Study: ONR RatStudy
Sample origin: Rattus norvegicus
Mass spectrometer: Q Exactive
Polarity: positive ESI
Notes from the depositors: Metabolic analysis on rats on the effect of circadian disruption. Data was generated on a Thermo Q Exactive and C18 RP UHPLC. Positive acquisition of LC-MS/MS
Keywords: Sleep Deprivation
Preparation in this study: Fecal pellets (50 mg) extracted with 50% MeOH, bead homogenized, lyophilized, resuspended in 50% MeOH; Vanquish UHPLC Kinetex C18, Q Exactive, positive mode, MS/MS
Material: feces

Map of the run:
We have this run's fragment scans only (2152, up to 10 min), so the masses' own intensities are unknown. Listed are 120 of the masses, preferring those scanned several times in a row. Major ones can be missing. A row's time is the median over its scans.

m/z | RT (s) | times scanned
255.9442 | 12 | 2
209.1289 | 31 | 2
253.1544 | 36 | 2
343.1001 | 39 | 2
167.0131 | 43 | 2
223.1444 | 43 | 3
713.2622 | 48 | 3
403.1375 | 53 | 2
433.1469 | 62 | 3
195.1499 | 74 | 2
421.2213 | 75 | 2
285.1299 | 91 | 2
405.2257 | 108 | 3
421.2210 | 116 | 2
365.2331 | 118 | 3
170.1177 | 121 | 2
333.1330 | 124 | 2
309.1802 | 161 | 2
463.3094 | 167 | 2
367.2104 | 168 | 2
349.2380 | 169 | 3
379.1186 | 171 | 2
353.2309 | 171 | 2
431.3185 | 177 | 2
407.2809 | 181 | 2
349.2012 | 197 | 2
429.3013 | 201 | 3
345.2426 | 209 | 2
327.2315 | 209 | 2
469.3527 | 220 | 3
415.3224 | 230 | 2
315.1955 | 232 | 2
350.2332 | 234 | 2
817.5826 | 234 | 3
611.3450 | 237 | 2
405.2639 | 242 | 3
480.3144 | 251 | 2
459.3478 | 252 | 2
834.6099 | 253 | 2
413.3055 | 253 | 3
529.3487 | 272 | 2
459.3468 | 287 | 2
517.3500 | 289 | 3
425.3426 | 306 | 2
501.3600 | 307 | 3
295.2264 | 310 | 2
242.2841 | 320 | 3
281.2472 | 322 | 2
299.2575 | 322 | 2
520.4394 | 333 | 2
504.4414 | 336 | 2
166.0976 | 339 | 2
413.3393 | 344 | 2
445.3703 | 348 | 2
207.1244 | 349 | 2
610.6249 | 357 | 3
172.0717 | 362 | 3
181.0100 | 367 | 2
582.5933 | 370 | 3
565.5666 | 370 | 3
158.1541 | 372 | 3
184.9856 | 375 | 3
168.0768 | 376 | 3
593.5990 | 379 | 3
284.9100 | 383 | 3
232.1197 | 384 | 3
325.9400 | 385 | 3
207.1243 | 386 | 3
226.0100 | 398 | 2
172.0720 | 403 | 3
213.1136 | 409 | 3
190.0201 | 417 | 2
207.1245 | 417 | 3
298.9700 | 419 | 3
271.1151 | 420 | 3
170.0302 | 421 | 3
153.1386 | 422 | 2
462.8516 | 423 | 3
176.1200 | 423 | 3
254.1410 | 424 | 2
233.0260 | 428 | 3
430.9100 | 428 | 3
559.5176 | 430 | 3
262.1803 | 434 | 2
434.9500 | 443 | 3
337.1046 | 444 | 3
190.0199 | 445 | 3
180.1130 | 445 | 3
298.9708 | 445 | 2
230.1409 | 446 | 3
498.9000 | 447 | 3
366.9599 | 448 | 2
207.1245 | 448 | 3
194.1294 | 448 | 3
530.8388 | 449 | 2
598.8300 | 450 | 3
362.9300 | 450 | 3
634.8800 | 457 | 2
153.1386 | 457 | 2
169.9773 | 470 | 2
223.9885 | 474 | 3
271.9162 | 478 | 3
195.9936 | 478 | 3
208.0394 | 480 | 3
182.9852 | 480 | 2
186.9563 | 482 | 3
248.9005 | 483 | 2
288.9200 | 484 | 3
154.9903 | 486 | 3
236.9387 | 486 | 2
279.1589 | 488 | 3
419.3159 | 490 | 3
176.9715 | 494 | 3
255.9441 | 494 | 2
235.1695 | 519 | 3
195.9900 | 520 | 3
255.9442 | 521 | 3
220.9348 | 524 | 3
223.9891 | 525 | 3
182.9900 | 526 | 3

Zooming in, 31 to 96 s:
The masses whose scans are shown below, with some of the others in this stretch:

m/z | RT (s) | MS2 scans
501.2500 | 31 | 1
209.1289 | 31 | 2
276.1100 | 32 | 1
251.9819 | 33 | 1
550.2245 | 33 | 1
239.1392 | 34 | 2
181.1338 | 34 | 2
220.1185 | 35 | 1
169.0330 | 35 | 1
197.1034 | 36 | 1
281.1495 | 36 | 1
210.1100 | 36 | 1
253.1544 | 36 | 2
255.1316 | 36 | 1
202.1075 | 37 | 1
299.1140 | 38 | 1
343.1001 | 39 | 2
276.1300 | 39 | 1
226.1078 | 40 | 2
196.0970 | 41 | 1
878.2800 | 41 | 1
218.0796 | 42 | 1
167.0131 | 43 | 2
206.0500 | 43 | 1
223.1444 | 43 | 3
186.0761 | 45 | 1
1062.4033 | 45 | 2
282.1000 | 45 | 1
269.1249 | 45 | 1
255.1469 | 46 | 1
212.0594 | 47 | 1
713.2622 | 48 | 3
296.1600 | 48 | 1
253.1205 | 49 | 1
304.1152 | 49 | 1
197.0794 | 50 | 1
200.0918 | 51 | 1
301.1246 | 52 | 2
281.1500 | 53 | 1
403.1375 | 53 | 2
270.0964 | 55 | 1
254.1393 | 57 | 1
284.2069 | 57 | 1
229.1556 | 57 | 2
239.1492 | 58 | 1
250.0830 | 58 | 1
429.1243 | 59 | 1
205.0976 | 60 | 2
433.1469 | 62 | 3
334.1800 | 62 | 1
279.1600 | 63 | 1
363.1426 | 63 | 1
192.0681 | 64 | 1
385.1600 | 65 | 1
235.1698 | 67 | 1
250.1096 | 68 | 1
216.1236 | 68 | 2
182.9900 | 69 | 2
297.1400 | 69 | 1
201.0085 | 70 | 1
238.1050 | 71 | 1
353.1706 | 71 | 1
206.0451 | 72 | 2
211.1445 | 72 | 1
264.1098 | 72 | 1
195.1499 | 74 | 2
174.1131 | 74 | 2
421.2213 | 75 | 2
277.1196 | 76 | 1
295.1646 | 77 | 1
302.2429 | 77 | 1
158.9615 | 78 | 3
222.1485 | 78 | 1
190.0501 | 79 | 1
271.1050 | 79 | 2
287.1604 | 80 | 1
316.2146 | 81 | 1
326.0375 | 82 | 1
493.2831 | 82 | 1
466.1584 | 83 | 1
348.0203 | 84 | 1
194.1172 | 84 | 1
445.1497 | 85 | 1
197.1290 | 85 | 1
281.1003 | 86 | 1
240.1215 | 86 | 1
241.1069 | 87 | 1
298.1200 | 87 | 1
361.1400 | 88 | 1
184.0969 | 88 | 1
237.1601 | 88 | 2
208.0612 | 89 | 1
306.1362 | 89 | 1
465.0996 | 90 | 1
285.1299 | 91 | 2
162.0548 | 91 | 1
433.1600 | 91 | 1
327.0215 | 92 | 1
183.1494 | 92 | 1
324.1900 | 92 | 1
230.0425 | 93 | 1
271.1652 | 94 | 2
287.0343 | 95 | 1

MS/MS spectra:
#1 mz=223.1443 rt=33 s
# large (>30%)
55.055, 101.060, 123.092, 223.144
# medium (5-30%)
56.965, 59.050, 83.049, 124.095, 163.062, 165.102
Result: Ion formula probably C12H19N2O2+. (p = 0.84).
Annotated peaks:
  55.055 = C4H7+
  59.050 = C3H7O+
  83.049 = C5H7O+
  101.060 = C5H9O2+
  123.092 = C7H11N2+
  165.102 = C9H13N2O+
  223.144 = C12H19N2O2+ (precursor)

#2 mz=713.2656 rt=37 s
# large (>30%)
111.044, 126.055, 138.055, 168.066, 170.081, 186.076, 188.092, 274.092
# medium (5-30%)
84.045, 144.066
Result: Ion formula probably C28H45N2O19+. (p = 0.77).
Annotated peaks:
  84.045 = C4H6NO+
  111.044 = C6H7O2+
  126.055 = C6H8NO2+
  138.055 = C7H8NO2+
  144.066 = C6H10NO3+
  168.066 = C8H10NO3+
  170.081 = C8H12NO3+
  186.076 = C8H12NO4+
  188.092 = C8H14NO4+
  274.092 = C11H16NO7+

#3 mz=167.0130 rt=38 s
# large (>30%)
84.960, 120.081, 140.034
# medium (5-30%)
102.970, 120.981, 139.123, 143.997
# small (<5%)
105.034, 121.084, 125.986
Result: Likely calcium adduct ion: CaC5H7N2O2+. (p = 0.86)

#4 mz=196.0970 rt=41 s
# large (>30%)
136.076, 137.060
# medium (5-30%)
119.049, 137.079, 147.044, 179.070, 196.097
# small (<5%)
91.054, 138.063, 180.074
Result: Level 2: Tyrosine methyl ester | C10H13NO3 | [M+H]+ | O(C)C(=O)C(N)Cc1ccc(O)cc1.
Annotated peaks:
  91.054 = C7H7+ benzyl/tropylium
  119.049 = C8H7O+
  136.076 = C8H10NO+ tyrosine immonium
  137.060 = C8H9O2+
  147.044 = C9H7O2+
  179.070 = C10H11O3+
  196.097 = C10H14NO3+ (precursor)

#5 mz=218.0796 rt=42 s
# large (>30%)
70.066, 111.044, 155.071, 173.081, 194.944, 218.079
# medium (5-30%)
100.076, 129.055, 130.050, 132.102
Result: Elutes with scan 4, and together they fit one molecule, C10H13NO3, as [M+H]+ there and [M+Na]+ here. The ion is then C10H13NNaO3+.
Annotated peaks:
  70.066 = C4H8N+
  100.076 = C5H10NO+
  111.044 = C6H7O2+
  129.055 = C6H9O3+
  130.050 = C5H8NO3+
  155.071 = C8H11O3+
  173.081 = C9H12NNaO+•
  218.079 = C10H13NNaO3+ (precursor)

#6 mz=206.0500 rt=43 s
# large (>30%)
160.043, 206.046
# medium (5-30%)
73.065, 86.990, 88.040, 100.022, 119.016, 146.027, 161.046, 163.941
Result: Likely formula C7H11NO4S ([M+H]+, ion C7H12NO4S+). (p = 0.95). Likely class: Carboxylic acids and derivatives.
Annotated peaks:
  73.065 = C4H9O+
  86.990 = C3H3OS+
  88.040 = C3H6NO2+
  100.022 = C4H6NS+
  119.016 = C4H7O2S+
  146.027 = C5H8NO2S+
  160.043 = C6H10NO2S+
  206.046 = C7H12NO4S+ (precursor)

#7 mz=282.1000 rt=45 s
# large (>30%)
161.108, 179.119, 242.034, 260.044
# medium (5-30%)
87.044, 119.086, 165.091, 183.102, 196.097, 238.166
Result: By mass alone: 119.086 C9H11+, 87.044 C4H7O2+.

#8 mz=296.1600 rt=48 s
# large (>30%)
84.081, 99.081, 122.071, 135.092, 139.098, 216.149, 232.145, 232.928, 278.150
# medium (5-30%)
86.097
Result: Ion formula probably C14H22N3O4+. (p = 0.82).
Annotated peaks:
  84.081 = C5H10N+
  86.097 = C5H12N+
  99.081 = C6H11O+
  122.071 = C6H8N3+
  135.092 = C8H11N2+
  216.149 = C13H18N3+
  232.145 = C13H18N3O+
  278.150 = C14H20N3O3+

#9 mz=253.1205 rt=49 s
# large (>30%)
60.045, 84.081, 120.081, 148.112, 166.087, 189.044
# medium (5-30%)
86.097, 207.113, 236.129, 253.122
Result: Tentatively Ser-phe, NC(CO)C(=O)NC(Cc1ccccc1)C(=O)O or a related isomer (C12H16N2O4, [M+H]+). (p = 0.57).
Annotated peaks:
  60.045 = C2H6NO+
  84.081 = C5H10N+
  86.097 = C5H12N+
  120.081 = C8H10N+
  148.112 = C10H14N+
  166.087 = C9H12NO2+
  189.044 = C10H7NO3+•
  207.113 = C11H15N2O2+

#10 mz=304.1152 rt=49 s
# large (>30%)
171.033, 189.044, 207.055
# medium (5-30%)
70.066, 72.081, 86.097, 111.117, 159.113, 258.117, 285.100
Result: By mass alone: 111.117 C8H15+, 86.097 C5H12N+, 72.081 C4H10N+, 70.066 C4H8N+.

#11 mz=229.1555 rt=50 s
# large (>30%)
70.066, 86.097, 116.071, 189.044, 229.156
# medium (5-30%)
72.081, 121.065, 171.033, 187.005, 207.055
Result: Likely formula C11H20N2O3 ([M+H]+, ion C11H21N2O3+). (p = 0.81).
Possible structures for C11H20N2O3 [M+H]+ (probability):
  Pro-ile, CCC(C)C(NC(=O)C1CCCN1)C(=O)O, p=7%
  Leucylproline, CC(C)CC(N)C(=O)N1CCCC1C(=O)O, p=3%
  none of these, p=90%
Annotated peaks:
  70.066 = C4H8N+
  72.081 = C4H10N+
  86.097 = C5H12N+
  116.071 = C5H10NO2+
  121.065 = C8H9O+
  229.156 = C11H21N2O3+ (precursor)

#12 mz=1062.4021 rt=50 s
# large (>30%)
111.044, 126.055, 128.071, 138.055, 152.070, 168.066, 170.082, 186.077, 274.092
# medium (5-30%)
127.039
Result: Unassigned.

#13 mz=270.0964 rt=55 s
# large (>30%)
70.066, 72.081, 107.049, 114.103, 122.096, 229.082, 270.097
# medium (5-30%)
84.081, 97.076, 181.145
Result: By mass alone: 122.096 C8H12N+, 97.076 C5H9N2+, 84.081 C5H10N+, 72.081 C4H10N+, 70.066 C4H8N+.

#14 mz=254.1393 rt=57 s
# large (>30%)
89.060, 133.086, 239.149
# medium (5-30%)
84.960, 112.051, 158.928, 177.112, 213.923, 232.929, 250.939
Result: The ion is C13H20NO4+. This scan alone may not settle the call. (p = 0.93).
Annotated peaks:
  89.060 = C4H9O2+
  133.086 = C6H13O3+
  177.112 = C8H17O4+

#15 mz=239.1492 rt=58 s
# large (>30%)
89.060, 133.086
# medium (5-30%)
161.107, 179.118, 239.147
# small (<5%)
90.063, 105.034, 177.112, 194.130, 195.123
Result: The ion is C10H23O6+. May be an in-source fragment. (p = 1.00).
Annotated peaks:
  89.060 = C4H9O2+
  105.034 = C7H5O+
  133.086 = C6H13O3+
  177.112 = C8H17O4+
  195.123 = C8H19O5+
  239.147 = C10H23O6+ (precursor)

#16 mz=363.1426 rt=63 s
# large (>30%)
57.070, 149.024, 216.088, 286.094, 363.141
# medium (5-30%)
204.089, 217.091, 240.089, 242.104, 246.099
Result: By mass alone: 57.070 C4H9+.

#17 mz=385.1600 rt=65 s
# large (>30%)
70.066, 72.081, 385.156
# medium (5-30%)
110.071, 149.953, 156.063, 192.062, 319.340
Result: By mass alone: 72.081 C4H10N+, 70.066 C4H8N+.

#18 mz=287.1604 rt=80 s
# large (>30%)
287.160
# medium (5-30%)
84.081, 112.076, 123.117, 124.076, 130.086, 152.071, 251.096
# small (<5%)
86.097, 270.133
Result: Ion formula probably C13H23N2O5+. The call may need more than this one scan. (p = 0.61).
Annotated peaks:
  84.081 = C5H10N+
  86.097 = C5H12N+
  112.076 = C6H10NO+
  123.117 = C9H15+
  124.076 = C7H10NO+
  130.086 = C6H12NO2+
  152.071 = C8H10NO2+
  270.133 = C13H20NO5+
  287.160 = C13H23N2O5+ (precursor)

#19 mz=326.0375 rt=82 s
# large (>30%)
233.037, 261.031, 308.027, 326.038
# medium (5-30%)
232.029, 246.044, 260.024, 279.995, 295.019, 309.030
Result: Likely Urothion, CSc1c(C(O)CO)sc2nc3nc(N)[nH]c(=O)c3nc12 (C11H11N5O3S2, [M+H]+). (p = 0.77). Likely class: Pteridines and derivatives.
Possible structures for C11H11N5O3S2 [M+H]+ (probability):
  Urothion, CSc1c(C(O)CO)sc2nc3nc(N)[nH]c(=O)c3nc12, p=77%
  none of these, p=23%
Annotated peaks:
  232.029 = C9H6N5OS+
  246.044 = C10H8N5OS+
  260.024 = C10H6N5O2S+
  261.031 = C10H7N5O2S+•
  279.995 = C9H6N5O2S2+
  295.019 = C10H9N5O2S2+•
  308.027 = C11H10N5O2S2+
  326.038 = C11H12N5O3S2+ (precursor)

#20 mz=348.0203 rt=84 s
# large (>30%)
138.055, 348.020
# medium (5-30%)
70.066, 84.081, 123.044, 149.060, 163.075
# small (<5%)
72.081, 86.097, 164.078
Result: Comes out with scan 19, and the two masses fit one molecule, C11H11N5O3S2, as [M+H]+ there and [M+Na]+ here. Likely Urothion, CSc1c(C(O)CO)sc2nc3nc(N)[nH]c(=O)c3nc12 (C11H11N5O3S2, [M+Na]+). Another ion of the same compound would help confirm this. (p = 0.72).
Annotated peaks:
  70.066 = C4H8N+
  123.044 = C7H7O2+
  138.055 = C7H8NO2+
  348.020 = C11H11N5NaO3S2+ (precursor)

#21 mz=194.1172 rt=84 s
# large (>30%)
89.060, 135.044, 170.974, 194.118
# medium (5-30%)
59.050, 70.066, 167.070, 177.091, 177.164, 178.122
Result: Likely formula C11H15NO2 ([M+H]+, ion C11H16NO2+). (p = 0.77).
Annotated peaks:
  59.050 = C3H7O+
  70.066 = C4H8N+
  135.044 = C8H7O2+
  177.091 = C11H13O2+
  194.118 = C11H16NO2+ (precursor)

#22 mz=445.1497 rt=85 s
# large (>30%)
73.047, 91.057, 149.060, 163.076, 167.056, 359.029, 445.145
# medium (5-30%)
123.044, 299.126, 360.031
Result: Reads as siloxane background ion. (p = 0.95)

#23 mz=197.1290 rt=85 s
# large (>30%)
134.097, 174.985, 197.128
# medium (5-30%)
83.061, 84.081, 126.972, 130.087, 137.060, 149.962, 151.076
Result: Ion formula probably C10H17N2O2+. This scan alone may not settle the call. (p = 0.89).
Annotated peaks:
  83.061 = C4H7N2+
  84.081 = C5H10N+
  130.087 = C6H12NO2+
  134.097 = C9H12N+
  137.060 = C8H9O2+
  151.076 = C9H11O2+
  197.128 = C10H17N2O2+ (precursor)

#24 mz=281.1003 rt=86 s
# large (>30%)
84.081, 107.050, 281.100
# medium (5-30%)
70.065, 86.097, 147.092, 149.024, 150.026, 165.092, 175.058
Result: By mass alone: 86.097 C5H12N+, 84.081 C5H10N+, 70.065 C4H8N+.

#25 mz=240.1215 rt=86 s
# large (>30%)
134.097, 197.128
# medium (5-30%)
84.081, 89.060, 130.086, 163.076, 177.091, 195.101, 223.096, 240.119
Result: Ion formula probably C12H18NO4+. This scan alone may not settle the call. (p = 0.78).
Annotated peaks:
  84.081 = C5H10N+
  89.060 = C4H9O2+
  130.086 = C6H12NO2+
  134.097 = C9H12N+
  163.076 = C10H11O2+
  177.091 = C11H13O2+
  195.101 = C11H15O3+
  223.096 = C12H15O4+

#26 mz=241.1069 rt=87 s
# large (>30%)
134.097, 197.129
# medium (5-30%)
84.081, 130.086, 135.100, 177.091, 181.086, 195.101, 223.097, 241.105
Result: Precursor loses H2O to 223.097, CH2O2 to 195.101, CH2O2 + H2O to 177.091. By mass alone: 134.097 C9H12N+, 84.081 C5H10N+.

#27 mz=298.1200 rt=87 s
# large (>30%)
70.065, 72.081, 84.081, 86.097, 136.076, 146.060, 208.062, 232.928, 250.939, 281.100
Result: By mass alone: 86.097 C5H12N+, 84.081 C5H10N+, 72.081 C4H10N+, 70.065 C4H8N+.

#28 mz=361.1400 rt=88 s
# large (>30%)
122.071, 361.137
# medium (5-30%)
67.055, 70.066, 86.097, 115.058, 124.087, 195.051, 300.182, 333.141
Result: Ion formula probably C18H21N2O6+. The call may need more than this one scan.

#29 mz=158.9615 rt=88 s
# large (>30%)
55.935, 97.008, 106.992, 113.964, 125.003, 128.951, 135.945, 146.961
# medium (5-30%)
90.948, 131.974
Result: Reads as salt cluster ion. (p = 0.80)

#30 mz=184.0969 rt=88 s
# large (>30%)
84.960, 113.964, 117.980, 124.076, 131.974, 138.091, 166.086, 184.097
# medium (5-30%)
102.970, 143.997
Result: The ion is C9H14NO3+. This scan alone may not settle the call. Much of the strong signal is not assigned to this ion.

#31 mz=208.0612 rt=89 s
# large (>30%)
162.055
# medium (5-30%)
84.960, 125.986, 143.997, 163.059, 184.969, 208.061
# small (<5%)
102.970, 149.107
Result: Likely formula C10H9NO4 ([M+H]+, ion C10H10NO4+). (p = 0.90).
Annotated peaks:
  162.055 = C9H8NO2+
  208.061 = C10H10NO4+ (precursor)

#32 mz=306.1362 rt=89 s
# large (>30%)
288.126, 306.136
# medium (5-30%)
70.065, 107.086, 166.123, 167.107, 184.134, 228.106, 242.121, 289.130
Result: Ion formula probably C16H20NO5+. This scan alone may not settle the call.

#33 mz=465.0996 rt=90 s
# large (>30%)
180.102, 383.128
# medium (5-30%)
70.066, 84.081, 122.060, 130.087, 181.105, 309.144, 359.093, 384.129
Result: By mass alone: 84.081 C5H10N+, 70.066 C4H8N+.

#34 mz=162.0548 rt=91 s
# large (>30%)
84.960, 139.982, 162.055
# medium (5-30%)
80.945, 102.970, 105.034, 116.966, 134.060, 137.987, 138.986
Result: Ion formula probably C9H8NO2+. May be an in-source fragment. Much of the strong signal is not assigned to this ion.

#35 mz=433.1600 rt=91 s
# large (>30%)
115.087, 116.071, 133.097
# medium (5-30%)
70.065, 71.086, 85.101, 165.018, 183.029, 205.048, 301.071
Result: Ion formula probably C21H25N2O8+. (p = 0.70).
Annotated peaks:
  70.065 = C4H8N+
  71.086 = C5H11+
  85.101 = C6H13+
  115.087 = C5H11N2O+
  116.071 = C5H10NO2+
  133.097 = C5H13N2O2+
  165.018 = C8H5O4+
  183.029 = C8H7O5+
  301.071 = C16H13O6+

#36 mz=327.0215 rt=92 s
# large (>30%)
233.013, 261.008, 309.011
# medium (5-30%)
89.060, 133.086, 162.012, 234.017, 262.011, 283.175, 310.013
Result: [M+H]+ of C11H10N4O4S2; best candidate, uncertain: Hirudonucleodisulfide b, CSc1c(C(O)CO)sc2nc3[nH]c(=O)[nH]c(=O)c3nc12. (p = 0.68).
Possible structures for C11H10N4O4S2 [M+H]+ (probability):
  Hirudonucleodisulfide b, CSc1c(C(O)CO)sc2nc3[nH]c(=O)[nH]c(=O)c3nc12, p=68%
  none of these, p=32%
Annotated peaks:
  162.012 = C7H4N3S+
  233.013 = C9H5N4O2S+
  309.011 = C11H9N4O3S2+

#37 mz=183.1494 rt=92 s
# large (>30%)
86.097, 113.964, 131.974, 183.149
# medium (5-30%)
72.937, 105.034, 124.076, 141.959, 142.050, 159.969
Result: Ion formula probably C10H19N2O+. Another ion of the same compound would help confirm this. Much of the strong signal is not assigned to this ion.

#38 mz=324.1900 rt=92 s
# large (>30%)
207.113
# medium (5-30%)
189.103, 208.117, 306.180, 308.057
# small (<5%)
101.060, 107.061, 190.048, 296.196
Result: Ion formula probably C16H26N3O4+. (p = 0.79).
Annotated peaks:
  189.103 = C11H13N2O+
  207.113 = C11H15N2O2+
  306.180 = C16H24N3O3+

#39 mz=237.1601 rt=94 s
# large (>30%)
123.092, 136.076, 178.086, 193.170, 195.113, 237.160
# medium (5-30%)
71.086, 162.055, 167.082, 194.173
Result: The ion is C13H21N2O2+. This scan alone may not settle the call. (p = 0.94).
Annotated peaks:
  71.086 = C5H11+
  123.092 = C7H11N2+
  136.076 = C8H10NO+
  167.082 = C8H11N2O2+
  178.086 = C10H12NO2+
  193.170 = C12H21N2+
  195.113 = C10H15N2O2+
  237.160 = C13H21N2O2+ (precursor)

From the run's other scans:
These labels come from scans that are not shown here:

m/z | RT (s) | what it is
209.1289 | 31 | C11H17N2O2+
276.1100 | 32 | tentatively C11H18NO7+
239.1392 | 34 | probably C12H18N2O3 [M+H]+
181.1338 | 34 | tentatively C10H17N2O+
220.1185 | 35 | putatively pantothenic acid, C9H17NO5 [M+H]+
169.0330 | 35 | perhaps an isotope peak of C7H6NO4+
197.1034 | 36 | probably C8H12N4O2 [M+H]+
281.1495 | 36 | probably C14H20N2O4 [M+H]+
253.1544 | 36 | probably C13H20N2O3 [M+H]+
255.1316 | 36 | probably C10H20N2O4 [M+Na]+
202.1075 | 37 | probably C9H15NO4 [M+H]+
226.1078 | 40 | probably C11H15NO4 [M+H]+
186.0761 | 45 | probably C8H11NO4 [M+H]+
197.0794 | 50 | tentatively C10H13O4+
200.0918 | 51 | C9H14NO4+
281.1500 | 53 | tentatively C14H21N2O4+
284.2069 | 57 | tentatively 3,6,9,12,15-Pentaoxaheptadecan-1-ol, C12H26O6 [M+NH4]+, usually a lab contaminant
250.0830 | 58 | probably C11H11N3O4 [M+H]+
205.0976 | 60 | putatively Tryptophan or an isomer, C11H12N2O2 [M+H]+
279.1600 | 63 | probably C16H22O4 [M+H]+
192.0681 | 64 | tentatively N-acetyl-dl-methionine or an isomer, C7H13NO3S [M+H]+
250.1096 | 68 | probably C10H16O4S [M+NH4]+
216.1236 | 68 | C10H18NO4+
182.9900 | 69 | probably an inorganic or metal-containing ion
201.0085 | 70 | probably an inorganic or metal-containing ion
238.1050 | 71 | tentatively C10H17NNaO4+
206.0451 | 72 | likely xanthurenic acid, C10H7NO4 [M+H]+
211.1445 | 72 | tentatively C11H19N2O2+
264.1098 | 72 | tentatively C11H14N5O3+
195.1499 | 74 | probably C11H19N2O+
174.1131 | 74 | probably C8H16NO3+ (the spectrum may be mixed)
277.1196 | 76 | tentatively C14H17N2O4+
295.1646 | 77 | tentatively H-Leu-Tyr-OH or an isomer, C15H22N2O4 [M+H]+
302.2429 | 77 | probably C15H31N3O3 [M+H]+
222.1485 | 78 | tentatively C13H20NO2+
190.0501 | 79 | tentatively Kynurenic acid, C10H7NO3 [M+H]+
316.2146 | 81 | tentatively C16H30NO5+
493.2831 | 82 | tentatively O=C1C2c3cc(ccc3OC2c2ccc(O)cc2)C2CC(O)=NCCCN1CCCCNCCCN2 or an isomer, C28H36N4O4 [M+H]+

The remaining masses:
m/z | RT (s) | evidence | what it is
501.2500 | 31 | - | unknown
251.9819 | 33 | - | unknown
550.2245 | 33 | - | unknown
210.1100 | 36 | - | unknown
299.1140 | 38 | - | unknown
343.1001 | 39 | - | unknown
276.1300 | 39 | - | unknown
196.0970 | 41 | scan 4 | putatively Tyrosine methyl ester, C10H13NO3 [M+H]+
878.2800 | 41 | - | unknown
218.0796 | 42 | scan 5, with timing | probably [M+Na]+ of the molecule that gives 196.0970 (putatively Tyrosine methyl ester)
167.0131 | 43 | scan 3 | probably a calcium adduct ion
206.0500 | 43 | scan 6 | probably C7H11NO4S [M+H]+
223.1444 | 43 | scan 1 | tentatively C12H19N2O2+
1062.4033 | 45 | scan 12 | unknown
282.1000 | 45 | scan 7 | unknown
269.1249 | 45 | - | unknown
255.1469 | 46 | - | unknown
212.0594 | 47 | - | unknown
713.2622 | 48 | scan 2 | tentatively C28H45N2O19+
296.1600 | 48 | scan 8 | tentatively C14H22N3O4+
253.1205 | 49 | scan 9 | tentatively Ser-phe or an isomer, C12H16N2O4 [M+H]+
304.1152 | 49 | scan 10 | unknown
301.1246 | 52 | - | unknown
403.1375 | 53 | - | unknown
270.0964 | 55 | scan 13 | unknown
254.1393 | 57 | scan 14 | probably C13H20NO4+
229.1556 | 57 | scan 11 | probably C11H20N2O3 [M+H]+
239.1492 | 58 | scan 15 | C10H23O6+
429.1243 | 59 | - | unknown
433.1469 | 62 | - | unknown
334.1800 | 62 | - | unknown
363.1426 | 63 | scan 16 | unknown
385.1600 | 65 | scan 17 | unknown
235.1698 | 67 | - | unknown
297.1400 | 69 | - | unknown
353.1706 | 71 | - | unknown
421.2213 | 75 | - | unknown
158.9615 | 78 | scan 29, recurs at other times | probably a salt cluster ion (perhaps background, or a peak's tail)
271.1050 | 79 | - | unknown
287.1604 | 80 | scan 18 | tentatively C13H23N2O5+
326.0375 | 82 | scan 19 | likely Urothion, C11H11N5O3S2 [M+H]+
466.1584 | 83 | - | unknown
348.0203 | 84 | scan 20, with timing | probably [M+Na]+ of the molecule that gives 326.0375 (likely Urothion)
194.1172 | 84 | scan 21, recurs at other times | probably C11H15NO2 [M+H]+ (perhaps background, or a peak's tail)
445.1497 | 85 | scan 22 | probably a siloxane background ion
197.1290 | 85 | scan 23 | tentatively C10H17N2O2+
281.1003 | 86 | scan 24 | unknown
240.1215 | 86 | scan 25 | tentatively C12H18NO4+
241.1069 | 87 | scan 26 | unknown
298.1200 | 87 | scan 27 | unknown
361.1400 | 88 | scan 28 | tentatively C18H21N2O6+
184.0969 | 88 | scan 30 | probably C9H14NO3+ (the spectrum may be mixed)
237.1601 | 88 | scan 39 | probably C13H21N2O2+
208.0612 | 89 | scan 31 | probably C10H9NO4 [M+H]+
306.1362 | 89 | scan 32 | tentatively C16H20NO5+
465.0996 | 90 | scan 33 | unknown
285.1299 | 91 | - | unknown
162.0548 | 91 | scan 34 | tentatively C9H8NO2+ (the spectrum may be mixed)
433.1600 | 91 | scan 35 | tentatively C21H25N2O8+
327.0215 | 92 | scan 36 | tentatively Hirudonucleodisulfide b, C11H10N4O4S2 [M+H]+
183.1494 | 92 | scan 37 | tentatively C10H19N2O+ (the spectrum may be mixed)
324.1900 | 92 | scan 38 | tentatively C16H26N3O4+
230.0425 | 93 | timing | probably [M+Na]+ of the molecule that gives 208.0612 (C10H9NO4)
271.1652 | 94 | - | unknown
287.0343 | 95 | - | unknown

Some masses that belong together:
- At 41 s, 2 masses probably come from one molecule, putatively Tyrosine methyl ester (C10H13NO3): 196.0970 [M+H]+ and 218.0796 [M+Na]+.
- At 82 s, 2 masses probably come from one molecule, likely Urothion (C11H11N5O3S2): 326.0375 [M+H]+ and 348.0203 [M+Na]+.
- At 89 s, 2 masses probably come from one molecule, C10H9NO4: 208.0612 [M+H]+ and 230.0425 [M+Na]+.